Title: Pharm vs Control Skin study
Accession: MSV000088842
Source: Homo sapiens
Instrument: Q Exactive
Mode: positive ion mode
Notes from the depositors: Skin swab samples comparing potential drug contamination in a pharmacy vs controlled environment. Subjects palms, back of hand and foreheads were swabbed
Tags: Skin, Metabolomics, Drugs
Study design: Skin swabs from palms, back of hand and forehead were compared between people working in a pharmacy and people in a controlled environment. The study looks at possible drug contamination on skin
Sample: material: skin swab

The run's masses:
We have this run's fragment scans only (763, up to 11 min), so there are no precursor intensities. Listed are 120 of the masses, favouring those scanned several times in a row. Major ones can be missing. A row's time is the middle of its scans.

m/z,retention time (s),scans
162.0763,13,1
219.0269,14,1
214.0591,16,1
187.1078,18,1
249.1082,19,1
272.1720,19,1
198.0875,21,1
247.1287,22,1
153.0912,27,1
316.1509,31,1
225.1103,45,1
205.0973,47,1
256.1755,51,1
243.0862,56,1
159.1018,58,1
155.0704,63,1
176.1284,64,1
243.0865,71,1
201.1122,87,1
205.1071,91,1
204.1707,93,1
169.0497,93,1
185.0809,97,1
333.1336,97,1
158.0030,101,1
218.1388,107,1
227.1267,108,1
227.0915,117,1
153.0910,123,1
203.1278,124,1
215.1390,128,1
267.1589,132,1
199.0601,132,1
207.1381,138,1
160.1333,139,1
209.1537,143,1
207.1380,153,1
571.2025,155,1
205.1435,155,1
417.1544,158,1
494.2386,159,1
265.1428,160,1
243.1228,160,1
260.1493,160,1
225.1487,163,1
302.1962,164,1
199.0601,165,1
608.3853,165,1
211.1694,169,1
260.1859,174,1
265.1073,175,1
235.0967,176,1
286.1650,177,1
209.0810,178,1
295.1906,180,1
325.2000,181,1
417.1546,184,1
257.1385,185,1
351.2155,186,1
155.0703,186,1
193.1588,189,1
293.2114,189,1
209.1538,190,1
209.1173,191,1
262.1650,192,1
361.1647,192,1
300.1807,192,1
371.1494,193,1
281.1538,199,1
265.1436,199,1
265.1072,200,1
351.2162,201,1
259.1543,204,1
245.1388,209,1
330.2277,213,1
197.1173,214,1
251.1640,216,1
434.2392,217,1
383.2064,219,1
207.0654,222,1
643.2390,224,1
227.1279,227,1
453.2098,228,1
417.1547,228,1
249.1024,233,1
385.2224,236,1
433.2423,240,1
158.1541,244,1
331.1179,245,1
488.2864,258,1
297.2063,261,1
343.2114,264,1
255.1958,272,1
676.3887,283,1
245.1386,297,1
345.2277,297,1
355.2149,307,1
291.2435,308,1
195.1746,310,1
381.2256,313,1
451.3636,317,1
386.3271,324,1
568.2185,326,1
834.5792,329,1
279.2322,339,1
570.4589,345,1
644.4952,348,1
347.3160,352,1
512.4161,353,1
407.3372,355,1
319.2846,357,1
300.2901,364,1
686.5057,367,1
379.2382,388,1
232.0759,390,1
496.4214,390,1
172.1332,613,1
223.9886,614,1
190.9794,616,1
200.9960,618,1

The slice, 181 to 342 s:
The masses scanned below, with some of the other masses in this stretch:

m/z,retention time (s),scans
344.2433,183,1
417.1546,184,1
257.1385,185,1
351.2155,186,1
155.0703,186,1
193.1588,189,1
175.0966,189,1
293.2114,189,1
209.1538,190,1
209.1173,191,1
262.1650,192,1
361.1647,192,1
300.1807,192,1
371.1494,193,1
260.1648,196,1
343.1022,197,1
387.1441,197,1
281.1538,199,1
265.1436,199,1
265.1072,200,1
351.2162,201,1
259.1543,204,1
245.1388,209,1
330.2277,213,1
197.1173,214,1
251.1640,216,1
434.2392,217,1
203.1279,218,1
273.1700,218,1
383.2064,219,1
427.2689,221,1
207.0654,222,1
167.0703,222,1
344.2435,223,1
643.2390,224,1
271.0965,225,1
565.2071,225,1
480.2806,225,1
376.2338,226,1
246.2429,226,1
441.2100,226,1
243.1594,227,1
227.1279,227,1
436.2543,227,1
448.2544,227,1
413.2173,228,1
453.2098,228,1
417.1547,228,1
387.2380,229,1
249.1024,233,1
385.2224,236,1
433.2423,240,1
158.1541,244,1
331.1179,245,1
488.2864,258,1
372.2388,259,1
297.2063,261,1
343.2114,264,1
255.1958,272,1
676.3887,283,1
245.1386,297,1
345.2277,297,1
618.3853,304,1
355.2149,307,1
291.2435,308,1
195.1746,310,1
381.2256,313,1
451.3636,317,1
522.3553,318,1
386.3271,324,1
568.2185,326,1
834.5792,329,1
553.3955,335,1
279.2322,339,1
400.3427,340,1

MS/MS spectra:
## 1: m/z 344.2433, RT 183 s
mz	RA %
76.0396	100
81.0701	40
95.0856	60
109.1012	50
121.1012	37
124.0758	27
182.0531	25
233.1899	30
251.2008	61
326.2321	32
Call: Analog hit: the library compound | O=C(O)CCCCCCCCCCC(=O)CCCCC(=O)O | [M+H]+ | delta +29.0265 | +CH3N. So [M+H]+ of C18H33NO5. The scaffold is a hypothesis.
Peak assignments: m/z 81.0701 C6H9+; m/z 95.0856 C7H11+; m/z 109.1012 C8H13+; m/z 121.1012 C9H13+; m/z 233.1899 C16H25O+; m/z 251.2008 C16H27O2+ (loss of C2H7NO3); m/z 326.2321 C18H32NO4+ (loss of H2O)

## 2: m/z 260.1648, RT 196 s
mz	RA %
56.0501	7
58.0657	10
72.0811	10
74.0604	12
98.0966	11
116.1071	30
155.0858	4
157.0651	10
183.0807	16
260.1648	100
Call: Ion C16H22NO2+, likely [M+H]+ of C16H21NO2; structure open. Likely class: Naphthalenes.
Peak assignments: m/z 56.0501 C3H6N+; m/z 58.0657 C3H8N+; m/z 72.0811 C4H10N+; m/z 74.0604 C3H8NO+; m/z 98.0966 C6H12N+; m/z 116.1071 C6H14NO+; m/z 155.0858 C12H11+; m/z 157.0651 C11H9O+; m/z 183.0807 C13H11O+; m/z 260.1648 precursor

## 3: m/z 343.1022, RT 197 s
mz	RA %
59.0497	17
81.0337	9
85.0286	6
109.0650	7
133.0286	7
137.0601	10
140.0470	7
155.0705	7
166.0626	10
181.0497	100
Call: Composition C15H19O9+; not identified further.
Peak assignments: m/z 59.0497 C3H7O+; m/z 81.0337 C5H5O+; m/z 85.0286 C4H5O2+; m/z 109.0650 C7H9O+; m/z 133.0286 C8H5O2+; m/z 137.0601 C8H9O2+; m/z 155.0705 C8H11O3+; m/z 181.0497 C9H9O4+

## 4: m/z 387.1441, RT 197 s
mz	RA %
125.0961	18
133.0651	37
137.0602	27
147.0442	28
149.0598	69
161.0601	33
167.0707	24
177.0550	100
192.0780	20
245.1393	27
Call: Composition C21H23O7+; not identified further.
Peak assignments: m/z 125.0961 C8H13O+; m/z 133.0651 C9H9O+; m/z 137.0602 C8H9O2+; m/z 147.0442 C9H7O2+; m/z 149.0598 C9H9O2+; m/z 161.0601 C10H9O2+; m/z 167.0707 C9H11O3+; m/z 177.0550 C10H9O3+; m/z 192.0780 C11H12O3+•
Candidates for C21H24O8 [M+H-H2O]+, with the chance of each: 0.20 COc1cc(C=CC=O)ccc1OC(CO)C(O)c1cc(OC)c(O)c(OC)c1; 0.15 Nitidanin, COc1cc(C2Oc3cc(C=CCO)cc(OC)c3OC2CO)cc(OC)c1O; 0.04 C=CC(O)c1cc(OC)c2c(c1)OC(c1cc(OC)c(O)c(OC)c1)C(CO)O2; 0.61 other

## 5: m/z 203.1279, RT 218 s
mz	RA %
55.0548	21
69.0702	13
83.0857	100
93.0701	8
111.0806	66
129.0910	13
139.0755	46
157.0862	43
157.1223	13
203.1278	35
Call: Tentatively 8-ethoxy-8-oxooctanoic acid, CCOC(=O)CCCCCCC(=O)O (C10H18O4, [M+H]+). Likely class: Fatty Acyls.
Peak assignments: m/z 55.0548 C4H7+; m/z 69.0702 C5H9+; m/z 83.0857 C6H11+; m/z 93.0701 C7H9+; m/z 111.0806 C7H11O+ (loss of C3H8O3); m/z 129.0910 C7H13O2+ (loss of C3H6O2); m/z 139.0755 C8H11O2+; m/z 157.0862 C8H13O3+ (loss of C2H6O); m/z 157.1223 C9H17O2+ (loss of CH2O2); m/z 203.1278 precursor
Candidates for C10H18O4 [M+H]+, with the chance of each: 0.69 8-ethoxy-8-oxooctanoic acid, CCOC(=O)CCCCCCC(=O)O; 0.04 Sebacic acid, O=C(O)CCCCCCCCC(=O)O; 0.27 other

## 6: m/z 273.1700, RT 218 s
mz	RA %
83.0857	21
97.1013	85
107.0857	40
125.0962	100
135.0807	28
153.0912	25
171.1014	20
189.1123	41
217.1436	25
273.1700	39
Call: Ion C14H25O5+, likely [M+H]+ of C14H24O5; structure open.
Peak assignments: m/z 83.0857 C6H11+; m/z 97.1013 C7H13+; m/z 107.0857 C8H11+; m/z 125.0962 C8H13O+; m/z 135.0807 C9H11O+; m/z 153.0912 C9H13O2+; m/z 171.1014 C9H15O3+; m/z 189.1123 C9H17O4+ (loss of C5H8O); m/z 217.1436 C11H21O4+ (loss of C3H4O); m/z 273.1700 precursor

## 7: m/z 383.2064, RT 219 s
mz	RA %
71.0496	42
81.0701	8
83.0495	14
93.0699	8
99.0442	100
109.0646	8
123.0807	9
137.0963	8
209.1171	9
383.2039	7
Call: Formula candidates: C20H31O7+ 0.84. Top candidate: [M+H]+ of C20H30O7. Assuming C20H31O7+: fragments: 209.1171 C12H17O3+, 137.0963 C9H13O+, 123.0807 C8H11O+, 109.0646 C7H9O+, 99.0442 C5H7O2+, 93.0699 C7H9+, 83.0495 C5H7O+, 81.0701 C6H9+, 71.0496 C4H7O+.

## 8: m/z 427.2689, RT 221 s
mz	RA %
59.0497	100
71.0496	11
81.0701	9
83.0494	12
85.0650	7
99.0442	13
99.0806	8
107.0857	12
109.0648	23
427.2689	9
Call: By mass alone: 109.0648 C7H9O+, 107.0857 C8H11+, 99.0806 C6H11O+, 99.0442 C5H7O2+, 85.0650 C5H9O+, 83.0494 C5H7O+, 81.0701 C6H9+, 71.0496 C4H7O+.

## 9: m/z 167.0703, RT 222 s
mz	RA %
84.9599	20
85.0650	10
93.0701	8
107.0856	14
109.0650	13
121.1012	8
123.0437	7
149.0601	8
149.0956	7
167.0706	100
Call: Ion C9H11O3+, likely [M+H]+ of C9H10O3; structure open.
Peak assignments: m/z 85.0650 C5H9O+ (loss of C4H2O2); m/z 93.0701 C7H9+ (loss of C2H2O3); m/z 109.0650 C7H9O+ (loss of C2H2O2); m/z 123.0437 C7H7O2+ (loss of C2H4O); m/z 149.0601 C9H9O2+ (loss of H2O); m/z 167.0706 precursor

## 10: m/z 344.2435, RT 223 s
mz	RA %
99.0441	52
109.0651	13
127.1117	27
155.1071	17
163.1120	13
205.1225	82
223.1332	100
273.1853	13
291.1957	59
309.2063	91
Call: Ion C18H34NO5+, likely [M+NH4]+ of C18H30O5; structure open.
Peak assignments: m/z 99.0441 C5H7O2+; m/z 109.0651 C7H9O+; m/z 127.1117 C8H15O+; m/z 155.1071 C9H15O2+; m/z 163.1120 C11H15O+; m/z 273.1853 C18H25O2+; m/z 291.1957 C18H27O3+ (loss of 2 H2O + NH3); m/z 309.2063 C18H29O4+ (loss of H2O + NH3)

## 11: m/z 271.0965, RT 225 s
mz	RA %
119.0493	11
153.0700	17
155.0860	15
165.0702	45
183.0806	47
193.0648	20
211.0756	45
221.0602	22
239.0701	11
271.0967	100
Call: [M+H]+ of C16H14O4; a weak lead is COc1cc(C=Cc2ccc(O)c(C=O)c2)ccc1O or something close to it.
Peak assignments: m/z 119.0493 C8H7O+; m/z 153.0700 C12H9+; m/z 155.0860 C12H11+; m/z 165.0702 C13H9+; m/z 183.0806 C13H11O+ (loss of C3H4O3); m/z 193.0648 C14H9O+ (loss of C2H6O3); m/z 211.0756 C14H11O2+ (loss of C2H4O2); m/z 221.0602 C15H9O2+; m/z 239.0701 C15H11O3+ (loss of CH4O); m/z 271.0967 precursor
Candidates for C16H14O4 [M+H]+, with the chance of each: 0.12 COc1cc(C=Cc2ccc(O)c(C=O)c2)ccc1O; 0.05 COc1cc(C=Cc2ccc(O)cc2)cc(C=O)c1O (in silico); 0.83 other

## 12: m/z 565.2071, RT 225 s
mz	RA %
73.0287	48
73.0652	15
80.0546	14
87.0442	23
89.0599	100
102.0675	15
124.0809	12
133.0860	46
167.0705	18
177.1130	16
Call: Ion formula probably C31H33O10+. This spectrum alone may not be enough to confirm it.
Peak assignments: m/z 73.0287 C3H5O2+; m/z 73.0652 C4H9O+; m/z 87.0442 C4H7O2+; m/z 89.0599 C4H9O2+; m/z 133.0860 C6H13O3+; m/z 167.0705 C9H11O3+; m/z 177.1130 C8H17O4+

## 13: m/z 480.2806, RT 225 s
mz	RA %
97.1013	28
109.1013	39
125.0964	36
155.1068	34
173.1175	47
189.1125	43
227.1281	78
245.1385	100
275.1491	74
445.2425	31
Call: Ion formula probably C22H42NO10+.
Peak assignments: m/z 97.1013 C7H13+; m/z 109.1013 C8H13+; m/z 125.0964 C8H13O+; m/z 155.1068 C9H15O2+; m/z 173.1175 C9H17O3+; m/z 189.1125 C9H17O4+; m/z 227.1281 C12H19O4+; m/z 245.1385 C12H21O5+; m/z 275.1491 C13H23O6+; m/z 445.2425 C22H37O9+ (loss of H2O + NH3)

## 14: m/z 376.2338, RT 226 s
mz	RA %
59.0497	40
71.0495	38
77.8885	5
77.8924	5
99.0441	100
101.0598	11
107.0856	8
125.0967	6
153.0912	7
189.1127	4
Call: Ion C18H34NO7+, likely [M+NH4]+ of C18H30O7; structure open. A better scan would help confirm this.
Peak assignments: m/z 59.0497 C3H7O+; m/z 71.0495 C4H7O+; m/z 99.0441 C5H7O2+; m/z 101.0598 C5H9O2+; m/z 107.0856 C8H11+; m/z 125.0967 C8H13O+; m/z 153.0912 C9H13O2+

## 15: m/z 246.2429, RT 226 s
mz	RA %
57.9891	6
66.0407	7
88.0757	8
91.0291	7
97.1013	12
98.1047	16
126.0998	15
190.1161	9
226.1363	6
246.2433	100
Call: Ion formula probably C14H32NO2+.

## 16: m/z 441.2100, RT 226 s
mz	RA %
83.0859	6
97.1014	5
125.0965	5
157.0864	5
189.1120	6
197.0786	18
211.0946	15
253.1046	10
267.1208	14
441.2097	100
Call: Ion formula probably C20H34NaO9+.
Peak assignments: m/z 83.0859 C6H11+; m/z 97.1014 C7H13+; m/z 125.0965 C8H13O+; m/z 157.0864 C8H13O3+; m/z 189.1120 C9H17O4+; m/z 197.0786 C8H14NaO4+; m/z 211.0946 C9H16NaO4+; m/z 253.1046 C11H18NaO5+; m/z 267.1208 C12H20NaO5+; m/z 441.2097 precursor

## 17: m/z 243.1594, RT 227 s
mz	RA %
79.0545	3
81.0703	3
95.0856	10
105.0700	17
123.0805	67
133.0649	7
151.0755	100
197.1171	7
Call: Ion C13H23O4+, likely [M+H]+ of C13H22O4; structure open. Some main peaks are unassigned, so the spectrum may be mixed.

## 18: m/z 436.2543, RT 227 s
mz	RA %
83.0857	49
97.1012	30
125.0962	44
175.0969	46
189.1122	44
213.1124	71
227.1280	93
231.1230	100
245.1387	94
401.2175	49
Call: Ion formula probably C20H38NO9+.
Peak assignments: m/z 83.0857 C6H11+; m/z 97.1012 C7H13+; m/z 125.0962 C8H13O+; m/z 175.0969 C8H15O4+; m/z 189.1122 C9H17O4+; m/z 213.1124 C11H17O4+; m/z 227.1280 C12H19O4+; m/z 231.1230 C11H19O5+; m/z 245.1387 C12H21O5+; m/z 401.2175 C20H33O8+ (loss of H2O + NH3)

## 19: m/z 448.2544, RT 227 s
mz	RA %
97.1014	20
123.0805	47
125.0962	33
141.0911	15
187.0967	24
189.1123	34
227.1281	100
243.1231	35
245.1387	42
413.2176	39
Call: Ion formula probably C21H38NO9+.
Peak assignments: m/z 97.1014 C7H13+; m/z 123.0805 C8H11O+; m/z 125.0962 C8H13O+; m/z 141.0911 C8H13O2+; m/z 187.0967 C9H15O4+; m/z 189.1123 C9H17O4+; m/z 227.1281 C12H19O4+; m/z 243.1231 C12H19O5+; m/z 245.1387 C12H21O5+; m/z 413.2176 C21H33O8+ (loss of H2O + NH3)

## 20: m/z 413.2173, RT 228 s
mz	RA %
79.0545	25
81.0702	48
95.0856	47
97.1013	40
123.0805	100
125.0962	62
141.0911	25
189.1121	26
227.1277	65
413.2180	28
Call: Ion formula probably C21H33O8+. This ion alone may not settle the call.
Peak assignments: m/z 79.0545 C6H7+; m/z 81.0702 C6H9+; m/z 95.0856 C7H11+; m/z 97.1013 C7H13+; m/z 123.0805 C8H11O+; m/z 125.0962 C8H13O+; m/z 141.0911 C8H13O2+; m/z 189.1121 C9H17O4+; m/z 227.1277 C12H19O4+; m/z 413.2180 precursor

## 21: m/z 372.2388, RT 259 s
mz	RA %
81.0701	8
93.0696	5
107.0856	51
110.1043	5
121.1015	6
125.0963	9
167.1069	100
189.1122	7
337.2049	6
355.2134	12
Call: Composition C19H34NO6+; not identified further.
Peak assignments: m/z 81.0701 C6H9+; m/z 93.0696 C7H9+; m/z 107.0856 C8H11+; m/z 121.1015 C9H13+; m/z 125.0963 C8H13O+; m/z 167.1069 C10H15O2+; m/z 189.1122 C9H17O4+

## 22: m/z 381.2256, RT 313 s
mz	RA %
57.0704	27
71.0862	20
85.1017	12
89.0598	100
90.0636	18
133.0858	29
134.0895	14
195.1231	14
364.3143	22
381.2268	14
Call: Ion C19H34NaO6+, likely [M+Na]+ of C19H34O6; structure open. This ion alone may not settle the call.
Peak assignments: m/z 57.0704 C4H9+; m/z 71.0862 C5H11+; m/z 85.1017 C6H13+; m/z 89.0598 C4H9O2+; m/z 133.0858 C6H13O3+; m/z 195.1231 C8H19O5+; m/z 381.2268 precursor

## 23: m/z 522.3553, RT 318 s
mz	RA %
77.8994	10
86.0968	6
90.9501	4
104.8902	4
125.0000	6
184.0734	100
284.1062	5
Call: Composition C26H53NO7P+; not identified further. Likely class: Glycerophospholipids.
Peak assignments: m/z 86.0968 C5H12N+; m/z 125.0000 C2H6O4P+; m/z 184.0734 C5H15NO4P+

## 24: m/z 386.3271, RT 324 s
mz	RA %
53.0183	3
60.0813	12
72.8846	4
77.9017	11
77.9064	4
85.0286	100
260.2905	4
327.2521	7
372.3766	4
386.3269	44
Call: Level 3: CAR 15:0 | C22H43NO4 | [M+H]+. The spectrum gives chain length, not branching or attachment site.
Peak assignments: m/z 60.0813 C3H10N+; m/z 85.0286 C4H5O2+; m/z 386.3269 precursor

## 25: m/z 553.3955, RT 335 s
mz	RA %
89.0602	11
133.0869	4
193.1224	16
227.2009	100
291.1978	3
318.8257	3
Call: Ion C28H57O10+, likely [M+H]+ of C28H56O10; structure open.
Peak assignments: m/z 89.0602 C4H9O2+; m/z 133.0869 C6H13O3+; m/z 193.1224 C12H17O2+; m/z 227.2009 C14H27O2+
Candidates for C28H56O10 [M+H]+, with the chance of each: 0.46 CCCCCCCCCCCC(=O)OCCOCCOCCOCCOCCOCCOCCOCCO; 0.54 other

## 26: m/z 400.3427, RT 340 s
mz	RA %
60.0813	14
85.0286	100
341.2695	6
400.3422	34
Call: Level 3: CAR 16:0 | C23H45NO4 | [M+H]+. The spectrum gives chain length, not branching or attachment site.
Peak assignments: m/z 60.0813 C3H10N+; m/z 85.0286 C4H5O2+; m/z 341.2695 C20H37O4+ (loss of C3H9N); m/z 400.3422 precursor

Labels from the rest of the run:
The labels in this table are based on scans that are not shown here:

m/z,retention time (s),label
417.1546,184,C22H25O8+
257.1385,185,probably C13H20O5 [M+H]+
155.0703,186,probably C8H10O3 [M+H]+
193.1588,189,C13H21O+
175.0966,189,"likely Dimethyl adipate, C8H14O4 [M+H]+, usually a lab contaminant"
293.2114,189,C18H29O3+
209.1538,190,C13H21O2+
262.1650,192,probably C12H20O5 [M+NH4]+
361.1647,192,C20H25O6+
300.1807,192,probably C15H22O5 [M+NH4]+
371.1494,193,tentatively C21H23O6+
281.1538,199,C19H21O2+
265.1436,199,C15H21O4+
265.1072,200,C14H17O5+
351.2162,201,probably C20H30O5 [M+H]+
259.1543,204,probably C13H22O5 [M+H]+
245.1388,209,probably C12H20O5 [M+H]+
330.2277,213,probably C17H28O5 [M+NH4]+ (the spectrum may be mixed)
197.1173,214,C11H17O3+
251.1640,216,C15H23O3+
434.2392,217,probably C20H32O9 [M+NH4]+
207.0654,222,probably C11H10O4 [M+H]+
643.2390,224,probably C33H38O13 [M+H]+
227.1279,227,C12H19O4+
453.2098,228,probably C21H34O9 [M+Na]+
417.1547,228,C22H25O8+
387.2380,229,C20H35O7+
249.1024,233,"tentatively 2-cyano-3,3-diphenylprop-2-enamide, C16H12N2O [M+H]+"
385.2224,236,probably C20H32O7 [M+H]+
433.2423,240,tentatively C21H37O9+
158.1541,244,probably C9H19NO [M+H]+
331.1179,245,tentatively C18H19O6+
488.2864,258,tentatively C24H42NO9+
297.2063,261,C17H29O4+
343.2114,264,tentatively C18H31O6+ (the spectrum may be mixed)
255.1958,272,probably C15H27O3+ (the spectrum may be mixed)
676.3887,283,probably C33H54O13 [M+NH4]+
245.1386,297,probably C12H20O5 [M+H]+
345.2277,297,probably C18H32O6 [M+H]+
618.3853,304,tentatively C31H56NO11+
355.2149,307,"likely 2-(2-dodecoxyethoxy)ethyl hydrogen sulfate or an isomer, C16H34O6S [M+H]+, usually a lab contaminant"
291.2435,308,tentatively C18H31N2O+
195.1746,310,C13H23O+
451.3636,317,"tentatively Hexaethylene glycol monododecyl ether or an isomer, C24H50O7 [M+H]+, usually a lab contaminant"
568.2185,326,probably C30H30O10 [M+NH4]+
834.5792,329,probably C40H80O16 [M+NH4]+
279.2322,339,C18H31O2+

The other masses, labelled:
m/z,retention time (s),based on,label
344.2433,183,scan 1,probably C18H33NO5 [M+H]+
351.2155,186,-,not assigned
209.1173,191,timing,probably [M+H-2H2O]+ of the molecule that gives 262.1650 (C12H20O5)
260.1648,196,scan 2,probably C16H21NO2 [M+H]+
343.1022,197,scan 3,C15H19O9+
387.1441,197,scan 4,C21H23O7+
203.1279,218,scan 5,"tentatively 8-ethoxy-8-oxooctanoic acid, C10H18O4 [M+H]+"
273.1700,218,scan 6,probably C14H24O5 [M+H]+
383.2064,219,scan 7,not assigned
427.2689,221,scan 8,not assigned
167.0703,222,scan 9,probably C9H10O3 [M+H]+
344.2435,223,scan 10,probably C18H30O5 [M+NH4]+
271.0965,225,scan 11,"tentatively COc1cc(C=Cc2ccc(O)c(C=O)c2)ccc1O or an isomer, C16H14O4 [M+H]+"
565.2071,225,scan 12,tentatively C31H33O10+
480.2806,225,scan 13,tentatively C22H42NO10+
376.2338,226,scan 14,probably C18H30O7 [M+NH4]+
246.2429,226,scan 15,tentatively C14H32NO2+
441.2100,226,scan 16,tentatively C20H34NaO9+
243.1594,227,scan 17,probably C13H22O4 [M+H]+ (the spectrum may be mixed)
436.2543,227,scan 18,tentatively C20H38NO9+
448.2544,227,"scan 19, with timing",probably [M+NH4]+ of the molecule that gives 453.2098 (C21H34O9)
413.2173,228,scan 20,tentatively C21H33O8+
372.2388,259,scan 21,C19H34NO6+
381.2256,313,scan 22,probably C19H34O6 [M+Na]+
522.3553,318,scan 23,C26H53NO7P+
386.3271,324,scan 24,"CAR 15:0, C22H43NO4 [M+H]+"
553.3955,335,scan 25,probably C28H56O10 [M+H]+
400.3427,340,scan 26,"CAR 16:0, C23H45NO4 [M+H]+"

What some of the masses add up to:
- At 192 s, 2 masses probably come from one molecule, C12H20O5: 262.1650 [M+NH4]+ and 209.1173 [M+H-2H2O]+.
- At 228 s, 2 masses probably come from one molecule, C21H34O9: 453.2098 [M+Na]+ and 448.2544 [M+NH4]+.